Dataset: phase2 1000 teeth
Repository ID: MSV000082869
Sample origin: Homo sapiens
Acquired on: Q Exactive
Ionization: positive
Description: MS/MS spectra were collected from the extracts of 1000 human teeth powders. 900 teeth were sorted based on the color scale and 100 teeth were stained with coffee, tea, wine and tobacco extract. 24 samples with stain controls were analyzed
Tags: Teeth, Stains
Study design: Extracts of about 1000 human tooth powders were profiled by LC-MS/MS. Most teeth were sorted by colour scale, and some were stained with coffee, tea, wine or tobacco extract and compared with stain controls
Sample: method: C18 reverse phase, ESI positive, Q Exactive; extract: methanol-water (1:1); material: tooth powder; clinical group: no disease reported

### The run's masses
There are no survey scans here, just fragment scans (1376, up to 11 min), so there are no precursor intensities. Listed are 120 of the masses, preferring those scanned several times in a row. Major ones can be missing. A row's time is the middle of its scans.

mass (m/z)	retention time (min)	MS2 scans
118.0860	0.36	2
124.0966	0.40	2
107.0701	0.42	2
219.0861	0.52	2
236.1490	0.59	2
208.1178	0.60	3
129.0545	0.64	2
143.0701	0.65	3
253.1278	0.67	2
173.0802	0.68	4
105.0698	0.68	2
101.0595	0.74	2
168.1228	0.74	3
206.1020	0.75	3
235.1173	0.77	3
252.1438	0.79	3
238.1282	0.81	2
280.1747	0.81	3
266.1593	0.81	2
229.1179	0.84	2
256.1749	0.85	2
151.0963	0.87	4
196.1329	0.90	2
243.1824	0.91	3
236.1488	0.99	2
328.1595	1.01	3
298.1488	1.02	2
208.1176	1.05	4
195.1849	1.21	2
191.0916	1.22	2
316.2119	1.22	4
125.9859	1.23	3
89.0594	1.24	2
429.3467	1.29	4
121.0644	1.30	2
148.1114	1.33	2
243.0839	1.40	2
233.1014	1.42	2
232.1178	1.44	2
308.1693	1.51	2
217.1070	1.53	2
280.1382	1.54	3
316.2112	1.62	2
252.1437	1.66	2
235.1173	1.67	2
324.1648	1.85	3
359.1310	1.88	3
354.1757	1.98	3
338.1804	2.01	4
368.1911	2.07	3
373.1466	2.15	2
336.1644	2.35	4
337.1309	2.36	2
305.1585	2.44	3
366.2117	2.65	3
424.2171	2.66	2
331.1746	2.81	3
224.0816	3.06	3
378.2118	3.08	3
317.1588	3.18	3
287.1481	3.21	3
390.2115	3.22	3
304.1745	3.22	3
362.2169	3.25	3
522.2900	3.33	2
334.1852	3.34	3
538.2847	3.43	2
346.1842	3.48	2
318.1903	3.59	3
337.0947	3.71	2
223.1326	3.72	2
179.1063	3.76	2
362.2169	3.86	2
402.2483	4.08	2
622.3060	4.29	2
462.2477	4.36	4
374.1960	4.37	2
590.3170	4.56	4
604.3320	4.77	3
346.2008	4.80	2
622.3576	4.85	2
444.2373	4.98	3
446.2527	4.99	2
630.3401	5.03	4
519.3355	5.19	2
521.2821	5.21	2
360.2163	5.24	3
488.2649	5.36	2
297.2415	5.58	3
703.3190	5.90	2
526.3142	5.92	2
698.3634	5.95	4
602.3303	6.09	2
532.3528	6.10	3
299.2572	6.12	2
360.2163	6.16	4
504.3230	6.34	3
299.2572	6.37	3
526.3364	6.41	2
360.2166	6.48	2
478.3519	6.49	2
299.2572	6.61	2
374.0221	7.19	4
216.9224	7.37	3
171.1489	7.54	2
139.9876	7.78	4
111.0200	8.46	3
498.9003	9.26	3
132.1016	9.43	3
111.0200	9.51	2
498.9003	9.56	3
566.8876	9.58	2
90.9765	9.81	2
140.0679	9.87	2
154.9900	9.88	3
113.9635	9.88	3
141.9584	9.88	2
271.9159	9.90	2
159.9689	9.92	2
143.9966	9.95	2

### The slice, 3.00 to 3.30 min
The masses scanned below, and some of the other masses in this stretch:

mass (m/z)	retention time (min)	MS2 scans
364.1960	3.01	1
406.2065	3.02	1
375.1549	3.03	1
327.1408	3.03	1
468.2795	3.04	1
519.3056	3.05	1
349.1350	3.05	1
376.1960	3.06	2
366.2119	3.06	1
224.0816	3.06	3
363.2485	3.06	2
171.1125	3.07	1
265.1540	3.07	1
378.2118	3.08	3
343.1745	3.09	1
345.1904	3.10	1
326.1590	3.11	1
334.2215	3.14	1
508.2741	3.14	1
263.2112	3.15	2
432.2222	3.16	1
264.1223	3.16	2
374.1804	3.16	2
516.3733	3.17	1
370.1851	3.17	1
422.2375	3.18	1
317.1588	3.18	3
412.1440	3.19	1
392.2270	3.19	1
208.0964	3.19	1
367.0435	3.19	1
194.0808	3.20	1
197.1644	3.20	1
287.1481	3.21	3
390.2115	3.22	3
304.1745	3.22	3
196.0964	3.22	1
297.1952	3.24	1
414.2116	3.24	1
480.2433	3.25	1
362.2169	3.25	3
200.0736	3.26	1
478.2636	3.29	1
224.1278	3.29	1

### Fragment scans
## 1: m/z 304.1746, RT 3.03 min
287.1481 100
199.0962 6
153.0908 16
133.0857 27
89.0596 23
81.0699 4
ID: C14H26NO6+; most likely C14H22O6 as [M+NH4]+. No structure assigned. (p = 0.90).
Annotated peaks:
  89.0596 = C4H9O2+
  133.0857 = C6H13O3+
  153.0908 = C9H13O2+
  199.0962 = C10H15O4+
  287.1481 = C14H23O6+ (loss of NH3)

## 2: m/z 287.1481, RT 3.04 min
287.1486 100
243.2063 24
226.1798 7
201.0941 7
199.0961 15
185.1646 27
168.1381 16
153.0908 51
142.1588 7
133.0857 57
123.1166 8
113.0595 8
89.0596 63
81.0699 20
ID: Comes out with scan 1, and the two masses fit one molecule, C14H22O6, as [M+NH4]+ there and [M+H]+ here. The ion is then C14H23O6+.
Annotated peaks:
  81.0699 = C6H9+
  89.0596 = C4H9O2+
  113.0595 = C6H9O2+
  123.1166 = C9H15+
  133.0857 = C6H13O3+
  153.0908 = C9H13O2+
  199.0961 = C10H15O4+ (loss of C4H8O2)
  287.1486 = precursor

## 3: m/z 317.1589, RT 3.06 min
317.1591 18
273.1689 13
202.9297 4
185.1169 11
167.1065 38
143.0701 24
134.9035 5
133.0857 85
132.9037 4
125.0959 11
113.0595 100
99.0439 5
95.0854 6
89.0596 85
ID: Ion formula probably C15H25O7+. (p = 0.79).
Annotated peaks:
  89.0596 = C4H9O2+
  95.0854 = C7H11+
  99.0439 = C5H7O2+
  113.0595 = C6H9O2+
  125.0959 = C8H13O+
  133.0857 = C6H13O3+
  143.0701 = C7H11O3+
  167.1065 = C10H15O2+
  185.1169 = C10H17O3+
  273.1689 = C14H25O5+ (loss of CO2)
  317.1591 = precursor

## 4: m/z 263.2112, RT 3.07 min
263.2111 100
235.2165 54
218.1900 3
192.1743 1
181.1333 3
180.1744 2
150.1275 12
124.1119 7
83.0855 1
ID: Composition C16H27N2O+; not identified further. (p = 1.00).
Annotated peaks:
  124.1119 = C8H14N+
  150.1275 = C10H16N+
  181.1333 = C10H17N2O+ (loss of C6H10)
  218.1900 = C15H24N+ (loss of CH3NO)
  235.2165 = C15H27N2+ (loss of CO)
  263.2111 = precursor

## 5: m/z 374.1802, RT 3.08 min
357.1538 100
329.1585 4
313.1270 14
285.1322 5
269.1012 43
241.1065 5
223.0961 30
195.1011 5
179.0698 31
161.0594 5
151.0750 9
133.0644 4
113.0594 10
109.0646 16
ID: C17H28NO8+; most likely C17H24O8 as [M+NH4]+. No structure assigned. (p = 0.97).
Annotated peaks:
  109.0646 = C7H9O+
  113.0594 = C6H9O2+
  133.0644 = C9H9O+
  151.0750 = C9H11O2+
  161.0594 = C10H9O2+
  179.0698 = C10H11O3+
  195.1011 = C11H15O3+
  223.0961 = C12H15O4+
  241.1065 = C12H17O5+
  269.1012 = C13H17O6+
  285.1322 = C14H21O6+ (loss of C3H7NO2)
  313.1270 = C15H21O7+ (loss of C2H7NO)
  329.1585 = C16H25O7+ (loss of CH3NO)
  357.1538 = C17H25O8+ (loss of NH3)

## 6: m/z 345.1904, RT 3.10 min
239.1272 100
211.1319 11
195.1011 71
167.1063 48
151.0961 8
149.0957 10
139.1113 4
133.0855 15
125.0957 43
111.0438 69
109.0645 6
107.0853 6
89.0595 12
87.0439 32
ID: Composition C17H29O7+; not identified further. (p = 0.97).
Annotated peaks:
  87.0439 = C4H7O2+
  89.0595 = C4H9O2+
  107.0853 = C8H11+
  109.0645 = C7H9O+
  111.0438 = C6H7O2+
  125.0957 = C8H13O+
  133.0855 = C6H13O3+
  149.0957 = C10H13O+
  151.0961 = C6H15O4+
  167.1063 = C10H15O2+
  195.1011 = C11H15O3+
  211.1319 = C12H19O3+
  239.1272 = C13H19O4+

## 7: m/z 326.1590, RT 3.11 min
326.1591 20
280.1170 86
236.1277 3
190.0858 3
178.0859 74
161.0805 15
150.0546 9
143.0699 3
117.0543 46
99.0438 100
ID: Composition C16H24NO6+; not identified further. (p = 0.99).
Annotated peaks:
  99.0438 = C5H7O2+
  117.0543 = C5H9O3+
  150.0546 = C8H8NO2+
  161.0805 = C7H13O4+
  178.0859 = C10H12NO2+
  280.1170 = C14H18NO5+ (loss of C2H6O)
  326.1591 = precursor

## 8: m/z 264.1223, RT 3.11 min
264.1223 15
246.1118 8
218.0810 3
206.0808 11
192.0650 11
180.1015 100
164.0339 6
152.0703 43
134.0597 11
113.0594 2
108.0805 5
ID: C14H18NO4+; most likely C14H17NO4 as [M+H]+. No structure assigned. (p = 1.00). Class: Benzene and substituted derivatives.
Annotated peaks:
  108.0805 = C7H10N+
  134.0597 = C8H8NO+
  152.0703 = C8H10NO2+
  164.0339 = C8H6NO3+
  180.1015 = C10H14NO2+ (loss of C4H4O2)
  192.0650 = C10H10NO3+ (loss of C4H8O)
  206.0808 = C11H12NO3+ (loss of C3H6O)
  246.1118 = C14H16NO3+ (loss of H2O)
  264.1223 = precursor
Chance of each structure for C14H17NO4 [M+H]+:
  CCOC(=O)c1ccc(N(C)C(=O)CC(C)=O)cc1 (in silico): 13%
  something else: 87%

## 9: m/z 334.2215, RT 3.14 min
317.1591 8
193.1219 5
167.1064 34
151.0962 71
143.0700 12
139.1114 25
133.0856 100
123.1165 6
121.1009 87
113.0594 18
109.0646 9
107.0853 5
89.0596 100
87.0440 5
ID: C16H32NO6+; most likely C16H28O6 as [M+NH4]+. No structure assigned. (p = 0.93).
Annotated peaks:
  87.0440 = C4H7O2+
  89.0596 = C4H9O2+
  107.0853 = C8H11+
  109.0646 = C7H9O+
  113.0594 = C6H9O2+
  121.1009 = C9H13+
  123.1165 = C9H15+
  133.0856 = C6H13O3+
  139.1114 = C9H15O+
  143.0700 = C7H11O3+
  151.0962 = C6H15O4+
  167.1064 = C10H15O2+

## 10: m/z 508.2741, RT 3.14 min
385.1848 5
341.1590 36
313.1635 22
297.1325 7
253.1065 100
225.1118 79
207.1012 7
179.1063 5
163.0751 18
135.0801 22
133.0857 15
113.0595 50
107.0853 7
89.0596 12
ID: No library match. Formula: undetermined. By mass alone: 135.0801 C9H11O+, 133.0857 C6H13O3+, 113.0595 C6H9O2+, 107.0853 C8H11+, 89.0596 C4H9O2+.

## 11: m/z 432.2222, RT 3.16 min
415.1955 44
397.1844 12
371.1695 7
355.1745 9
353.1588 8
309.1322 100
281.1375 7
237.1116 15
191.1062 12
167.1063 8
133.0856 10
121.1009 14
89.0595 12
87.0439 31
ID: Ion formula probably C21H30N5O5+. (p = 0.58).
Annotated peaks:
  87.0439 = C4H7O2+
  121.1009 = C9H13+
  167.1063 = C10H15O2+
  191.1062 = C12H15O2+
  237.1116 = C13H17O4+
  281.1375 = C15H21O5+
  309.1322 = C14H19N3O5+•
  353.1588 = C19H21N4O3+
  355.1745 = C19H23N4O3+ (loss of C2H7NO2)
  371.1695 = C19H23N4O4+ (loss of C2H7NO)
  415.1955 = C21H27N4O5+ (loss of NH3)

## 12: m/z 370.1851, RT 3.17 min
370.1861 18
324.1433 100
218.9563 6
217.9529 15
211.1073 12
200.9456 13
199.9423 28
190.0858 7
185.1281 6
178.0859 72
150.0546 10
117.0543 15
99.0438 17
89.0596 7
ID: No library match. Tentative formulas, best first: C18H28NO7+, score 0.37. Neutral losses: C2H6O to 324.1433. By mass alone: 117.0543 C5H9O3+, 99.0438 C5H7O2+, 89.0596 C4H9O2+.

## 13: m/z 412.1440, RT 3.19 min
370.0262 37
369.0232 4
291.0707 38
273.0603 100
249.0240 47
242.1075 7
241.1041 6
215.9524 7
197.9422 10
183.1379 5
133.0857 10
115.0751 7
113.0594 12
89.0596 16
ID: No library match. Formula: undetermined. By mass alone: 133.0857 C6H13O3+, 115.0751 C6H11O2+, 113.0594 C6H9O2+, 89.0596 C4H9O2+.

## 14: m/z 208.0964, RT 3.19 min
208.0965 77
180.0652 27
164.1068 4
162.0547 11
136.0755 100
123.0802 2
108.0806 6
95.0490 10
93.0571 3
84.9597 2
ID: C11H14NO3+; most likely C11H13NO3 as [M+H]+. No structure assigned. (p = 0.73).
Annotated peaks:
  95.0490 = C6H7O+
  108.0806 = C7H10N+
  136.0755 = C8H10NO+ (loss of C3H4O2)
  162.0547 = C9H8NO2+ (loss of C2H6O)
  180.0652 = C9H10NO3+ (loss of C2H4)
  208.0965 = precursor
Chance of each structure for C11H13NO3 [M+H]+:
  ethyl 4-[formyl(methyl)amino]benzoate, CCOC(=O)c1ccc(N(C)C=O)cc1: 29%
  ethyl N-(4-formylphenyl)-N-methylcarbamate, CCOC(=O)N(C)c1ccc(C=O)cc1: 4%
  something else: 67%

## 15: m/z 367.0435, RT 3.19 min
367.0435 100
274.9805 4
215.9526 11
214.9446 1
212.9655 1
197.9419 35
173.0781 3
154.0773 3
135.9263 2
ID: Likely inorganic or metal-containing ion. (p = 0.80)

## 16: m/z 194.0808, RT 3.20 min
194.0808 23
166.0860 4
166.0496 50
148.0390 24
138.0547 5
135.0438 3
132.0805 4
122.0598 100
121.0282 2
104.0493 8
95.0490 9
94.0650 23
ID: Composition C10H12NO3+; not identified further. (p = 1.00). Class: Benzene and substituted derivatives.
Annotated peaks:
  94.0650 = C6H8N+
  95.0490 = C6H7O+ (loss of C4H5NO2)
  104.0493 = C7H6N+ (loss of C3H6O3)
  122.0598 = C7H8NO+ (loss of C3H4O2)
  138.0547 = C7H8NO2+ (loss of C3H4O)
  148.0390 = C8H6NO2+ (loss of C2H6O)
  166.0496 = C8H8NO3+ (loss of C2H4)
  166.0860 = C9H12NO2+ (loss of CO)
  194.0808 = precursor

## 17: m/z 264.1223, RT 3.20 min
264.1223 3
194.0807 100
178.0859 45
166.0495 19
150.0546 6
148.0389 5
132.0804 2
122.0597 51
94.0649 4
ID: Composition C14H18NO4+; not identified further. (p = 0.99).
Annotated peaks:
  122.0597 = C7H8NO+
  148.0389 = C8H6NO2+
  150.0546 = C8H8NO2+
  166.0495 = C8H8NO3+ (loss of C6H10O)
  178.0859 = C10H12NO2+ (loss of C4H6O2)
  194.0807 = C10H12NO3+ (loss of C4H6O)
  264.1223 = precursor

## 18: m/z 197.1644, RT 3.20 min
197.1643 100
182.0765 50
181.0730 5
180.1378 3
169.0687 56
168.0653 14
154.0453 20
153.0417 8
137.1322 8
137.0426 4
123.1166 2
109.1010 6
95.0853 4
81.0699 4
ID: Composition C11H21N2O+; not identified further. A better scan would help confirm this.

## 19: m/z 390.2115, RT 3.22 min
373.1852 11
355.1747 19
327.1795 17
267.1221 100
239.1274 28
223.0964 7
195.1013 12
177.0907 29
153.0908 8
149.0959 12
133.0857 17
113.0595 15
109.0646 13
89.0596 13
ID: C18H32NO8+; most likely C18H28O8 as [M+NH4]+. No structure assigned. (p = 0.86).
Annotated peaks:
  89.0596 = C4H9O2+
  109.0646 = C7H9O+
  113.0595 = C6H9O2+
  133.0857 = C6H13O3+
  149.0959 = C10H13O+
  153.0908 = C9H13O2+
  177.0907 = C11H13O2+
  195.1013 = C11H15O3+
  239.1274 = C13H19O4+
  327.1795 = C17H27O6+ (loss of CH5NO2)
  355.1747 = C18H27O7+ (loss of H2O + NH3)
  373.1852 = C18H29O8+ (loss of NH3)

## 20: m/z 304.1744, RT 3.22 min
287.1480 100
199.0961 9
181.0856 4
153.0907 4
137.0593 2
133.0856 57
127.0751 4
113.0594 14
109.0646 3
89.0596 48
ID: C14H26NO6+; most likely C14H22O6 as [M+NH4]+. No structure assigned. (p = 0.90).
Annotated peaks:
  89.0596 = C4H9O2+
  113.0594 = C6H9O2+
  133.0856 = C6H13O3+
  199.0961 = C10H15O4+
  287.1480 = C14H23O6+ (loss of NH3)

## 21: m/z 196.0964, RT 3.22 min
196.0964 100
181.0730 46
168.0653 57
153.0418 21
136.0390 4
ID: C10H14NO3+; most likely C10H13NO3 as [M+H]+. No structure assigned. (p = 0.99). Class: Benzene and substituted derivatives.
Annotated peaks:
  136.0390 = C7H6NO2+ (loss of C3H8O)
  153.0418 = C7H7NO3+•
  168.0653 = C8H10NO3+ (loss of C2H4)
  181.0730 = C9H11NO3+•
  196.0964 = precursor

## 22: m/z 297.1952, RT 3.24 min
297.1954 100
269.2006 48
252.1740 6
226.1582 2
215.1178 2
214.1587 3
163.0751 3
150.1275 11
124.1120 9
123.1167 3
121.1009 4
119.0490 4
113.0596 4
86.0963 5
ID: C19H25N2O+; most likely C19H24N2O as [M+H]+. No structure assigned. (p = 0.83).
Annotated peaks:
  86.0963 = C5H12N+
  119.0490 = C8H7O+
  121.1009 = C9H13+
  123.1167 = C9H15+
  124.1120 = C8H14N+
  150.1275 = C10H16N+
  214.1587 = C15H20N+ (loss of C4H5NO)
  215.1178 = C13H15N2O+ (loss of C6H10)
  226.1582 = C16H20N+ (loss of C3H5NO)
  252.1740 = C18H22N+ (loss of CH3NO)
  269.2006 = C18H25N2+ (loss of CO)
  297.1954 = precursor

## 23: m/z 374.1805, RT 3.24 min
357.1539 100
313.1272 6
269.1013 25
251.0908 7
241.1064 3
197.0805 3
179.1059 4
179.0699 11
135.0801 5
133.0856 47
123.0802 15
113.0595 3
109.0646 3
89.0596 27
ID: C17H28NO8+; most likely C17H24O8 as [M+NH4]+. No structure assigned. (p = 0.94).
Annotated peaks:
  89.0596 = C4H9O2+
  123.0802 = C8H11O+
  133.0856 = C6H13O3+
  135.0801 = C9H11O+
  179.0699 = C10H11O3+
  269.1013 = C13H17O6+
  313.1272 = C15H21O7+ (loss of C2H7NO)
  357.1539 = C17H25O8+ (loss of NH3)

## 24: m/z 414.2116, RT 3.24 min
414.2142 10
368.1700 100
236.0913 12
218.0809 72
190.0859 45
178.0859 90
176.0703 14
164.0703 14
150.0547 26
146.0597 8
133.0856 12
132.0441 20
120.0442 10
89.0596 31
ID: C20H32NO8+; most likely C20H31NO8 as [M+H]+. No structure assigned. (p = 0.98).
Annotated peaks:
  89.0596 = C4H9O2+
  120.0442 = C7H6NO+
  132.0441 = C8H6NO+
  133.0856 = C6H13O3+
  146.0597 = C9H8NO+
  150.0547 = C8H8NO2+
  164.0703 = C9H10NO2+
  176.0703 = C10H10NO2+
  178.0859 = C10H12NO2+
  190.0859 = C11H12NO2+
  218.0809 = C12H12NO3+
  236.0913 = C12H14NO4+
  368.1700 = C18H26NO7+ (loss of C2H6O)
  414.2142 = precursor

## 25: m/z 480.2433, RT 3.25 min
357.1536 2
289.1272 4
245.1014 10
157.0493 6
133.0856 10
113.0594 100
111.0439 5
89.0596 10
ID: C21H38NO11+; most likely C21H34O11 as [M+NH4]+. No structure assigned. (p = 0.81).
Annotated peaks:
  89.0596 = C4H9O2+
  111.0439 = C6H7O2+
  113.0594 = C6H9O2+
  133.0856 = C6H13O3+
  157.0493 = C7H9O4+
  245.1014 = C11H17O6+

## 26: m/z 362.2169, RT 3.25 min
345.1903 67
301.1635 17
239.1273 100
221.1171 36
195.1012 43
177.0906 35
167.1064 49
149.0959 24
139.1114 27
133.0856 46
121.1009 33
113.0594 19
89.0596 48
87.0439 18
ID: C17H32NO7+; most likely C17H28O7 as [M+NH4]+. No structure assigned. (p = 0.84).
Annotated peaks:
  87.0439 = C4H7O2+
  89.0596 = C4H9O2+
  113.0594 = C6H9O2+
  121.1009 = C9H13+
  133.0856 = C6H13O3+
  139.1114 = C9H15O+
  149.0959 = C10H13O+
  167.1064 = C10H15O2+
  177.0906 = C11H13O2+
  195.1012 = C11H15O3+
  301.1635 = C15H25O6+ (loss of C2H7NO)
  345.1903 = C17H29O7+ (loss of NH3)

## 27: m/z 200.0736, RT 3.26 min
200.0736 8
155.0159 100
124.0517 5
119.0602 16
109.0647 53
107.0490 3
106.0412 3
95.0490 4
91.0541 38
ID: Composition C9H14NO2S+; not identified further. (p = 1.00). Class: Benzene and substituted derivatives.
Annotated peaks:
  91.0541 = C7H7+
  109.0647 = C7H9O+ (loss of C2H5NOS)
  155.0159 = C7H7O2S+ (loss of C2H7N)
  200.0736 = precursor

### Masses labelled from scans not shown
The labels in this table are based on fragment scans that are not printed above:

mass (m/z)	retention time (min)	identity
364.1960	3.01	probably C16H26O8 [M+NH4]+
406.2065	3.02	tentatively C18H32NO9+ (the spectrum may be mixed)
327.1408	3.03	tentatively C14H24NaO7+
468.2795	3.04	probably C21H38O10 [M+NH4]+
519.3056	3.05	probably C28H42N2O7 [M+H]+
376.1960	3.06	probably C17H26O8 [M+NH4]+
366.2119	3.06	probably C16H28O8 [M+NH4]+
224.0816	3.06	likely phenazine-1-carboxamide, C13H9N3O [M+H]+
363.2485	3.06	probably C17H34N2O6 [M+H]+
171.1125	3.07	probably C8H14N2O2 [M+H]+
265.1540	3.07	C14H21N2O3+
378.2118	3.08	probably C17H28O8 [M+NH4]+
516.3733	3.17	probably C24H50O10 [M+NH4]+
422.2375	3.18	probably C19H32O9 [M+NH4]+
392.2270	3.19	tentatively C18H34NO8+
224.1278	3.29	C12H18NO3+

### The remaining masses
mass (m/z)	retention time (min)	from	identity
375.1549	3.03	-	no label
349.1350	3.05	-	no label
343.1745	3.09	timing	probably [M+H-H2O]+ of the molecule that gives 378.2118 (C17H28O8)
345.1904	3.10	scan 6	C17H29O7+
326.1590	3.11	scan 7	C16H24NO6+
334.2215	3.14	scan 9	probably C16H28O6 [M+NH4]+
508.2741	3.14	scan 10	no label
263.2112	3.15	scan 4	C16H27N2O+
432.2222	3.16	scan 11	tentatively C21H30N5O5+
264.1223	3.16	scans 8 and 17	probably C14H17NO4 [M+H]+
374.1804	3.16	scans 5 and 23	probably C17H24O8 [M+NH4]+
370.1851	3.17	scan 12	no label
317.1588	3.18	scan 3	tentatively C15H25O7+
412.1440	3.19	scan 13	no label
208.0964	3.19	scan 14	probably C11H13NO3 [M+H]+
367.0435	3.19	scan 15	probably an inorganic or metal-containing ion
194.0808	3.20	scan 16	C10H12NO3+
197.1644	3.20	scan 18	probably C11H21N2O+
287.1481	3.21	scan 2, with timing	probably [M+H]+ of the molecule that gives 304.1745 (C14H22O6)
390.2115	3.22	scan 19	probably C18H28O8 [M+NH4]+, in a PEG-type series, so probably a contaminant
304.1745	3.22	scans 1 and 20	probably C14H22O6 [M+NH4]+
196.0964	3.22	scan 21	probably C10H13NO3 [M+H]+
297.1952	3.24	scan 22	probably C19H24N2O [M+H]+
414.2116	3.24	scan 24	probably C20H31NO8 [M+H]+
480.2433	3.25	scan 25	probably C21H34O11 [M+NH4]+
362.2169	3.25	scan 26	probably C17H28O7 [M+NH4]+
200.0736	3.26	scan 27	C9H14NO2S+
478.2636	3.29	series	likely an ethoxylated polymer, in a series 44.026 Da apart in neutral mass

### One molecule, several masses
- At 3.08 min, 2 masses probably come from one molecule, C17H28O8: 378.2118 [M+NH4]+ and 343.1745 [M+H-H2O]+.
- At 3.22 min, 2 masses probably come from one molecule, C14H22O6: 304.1745 [M+NH4]+ and 287.1481 [M+H]+.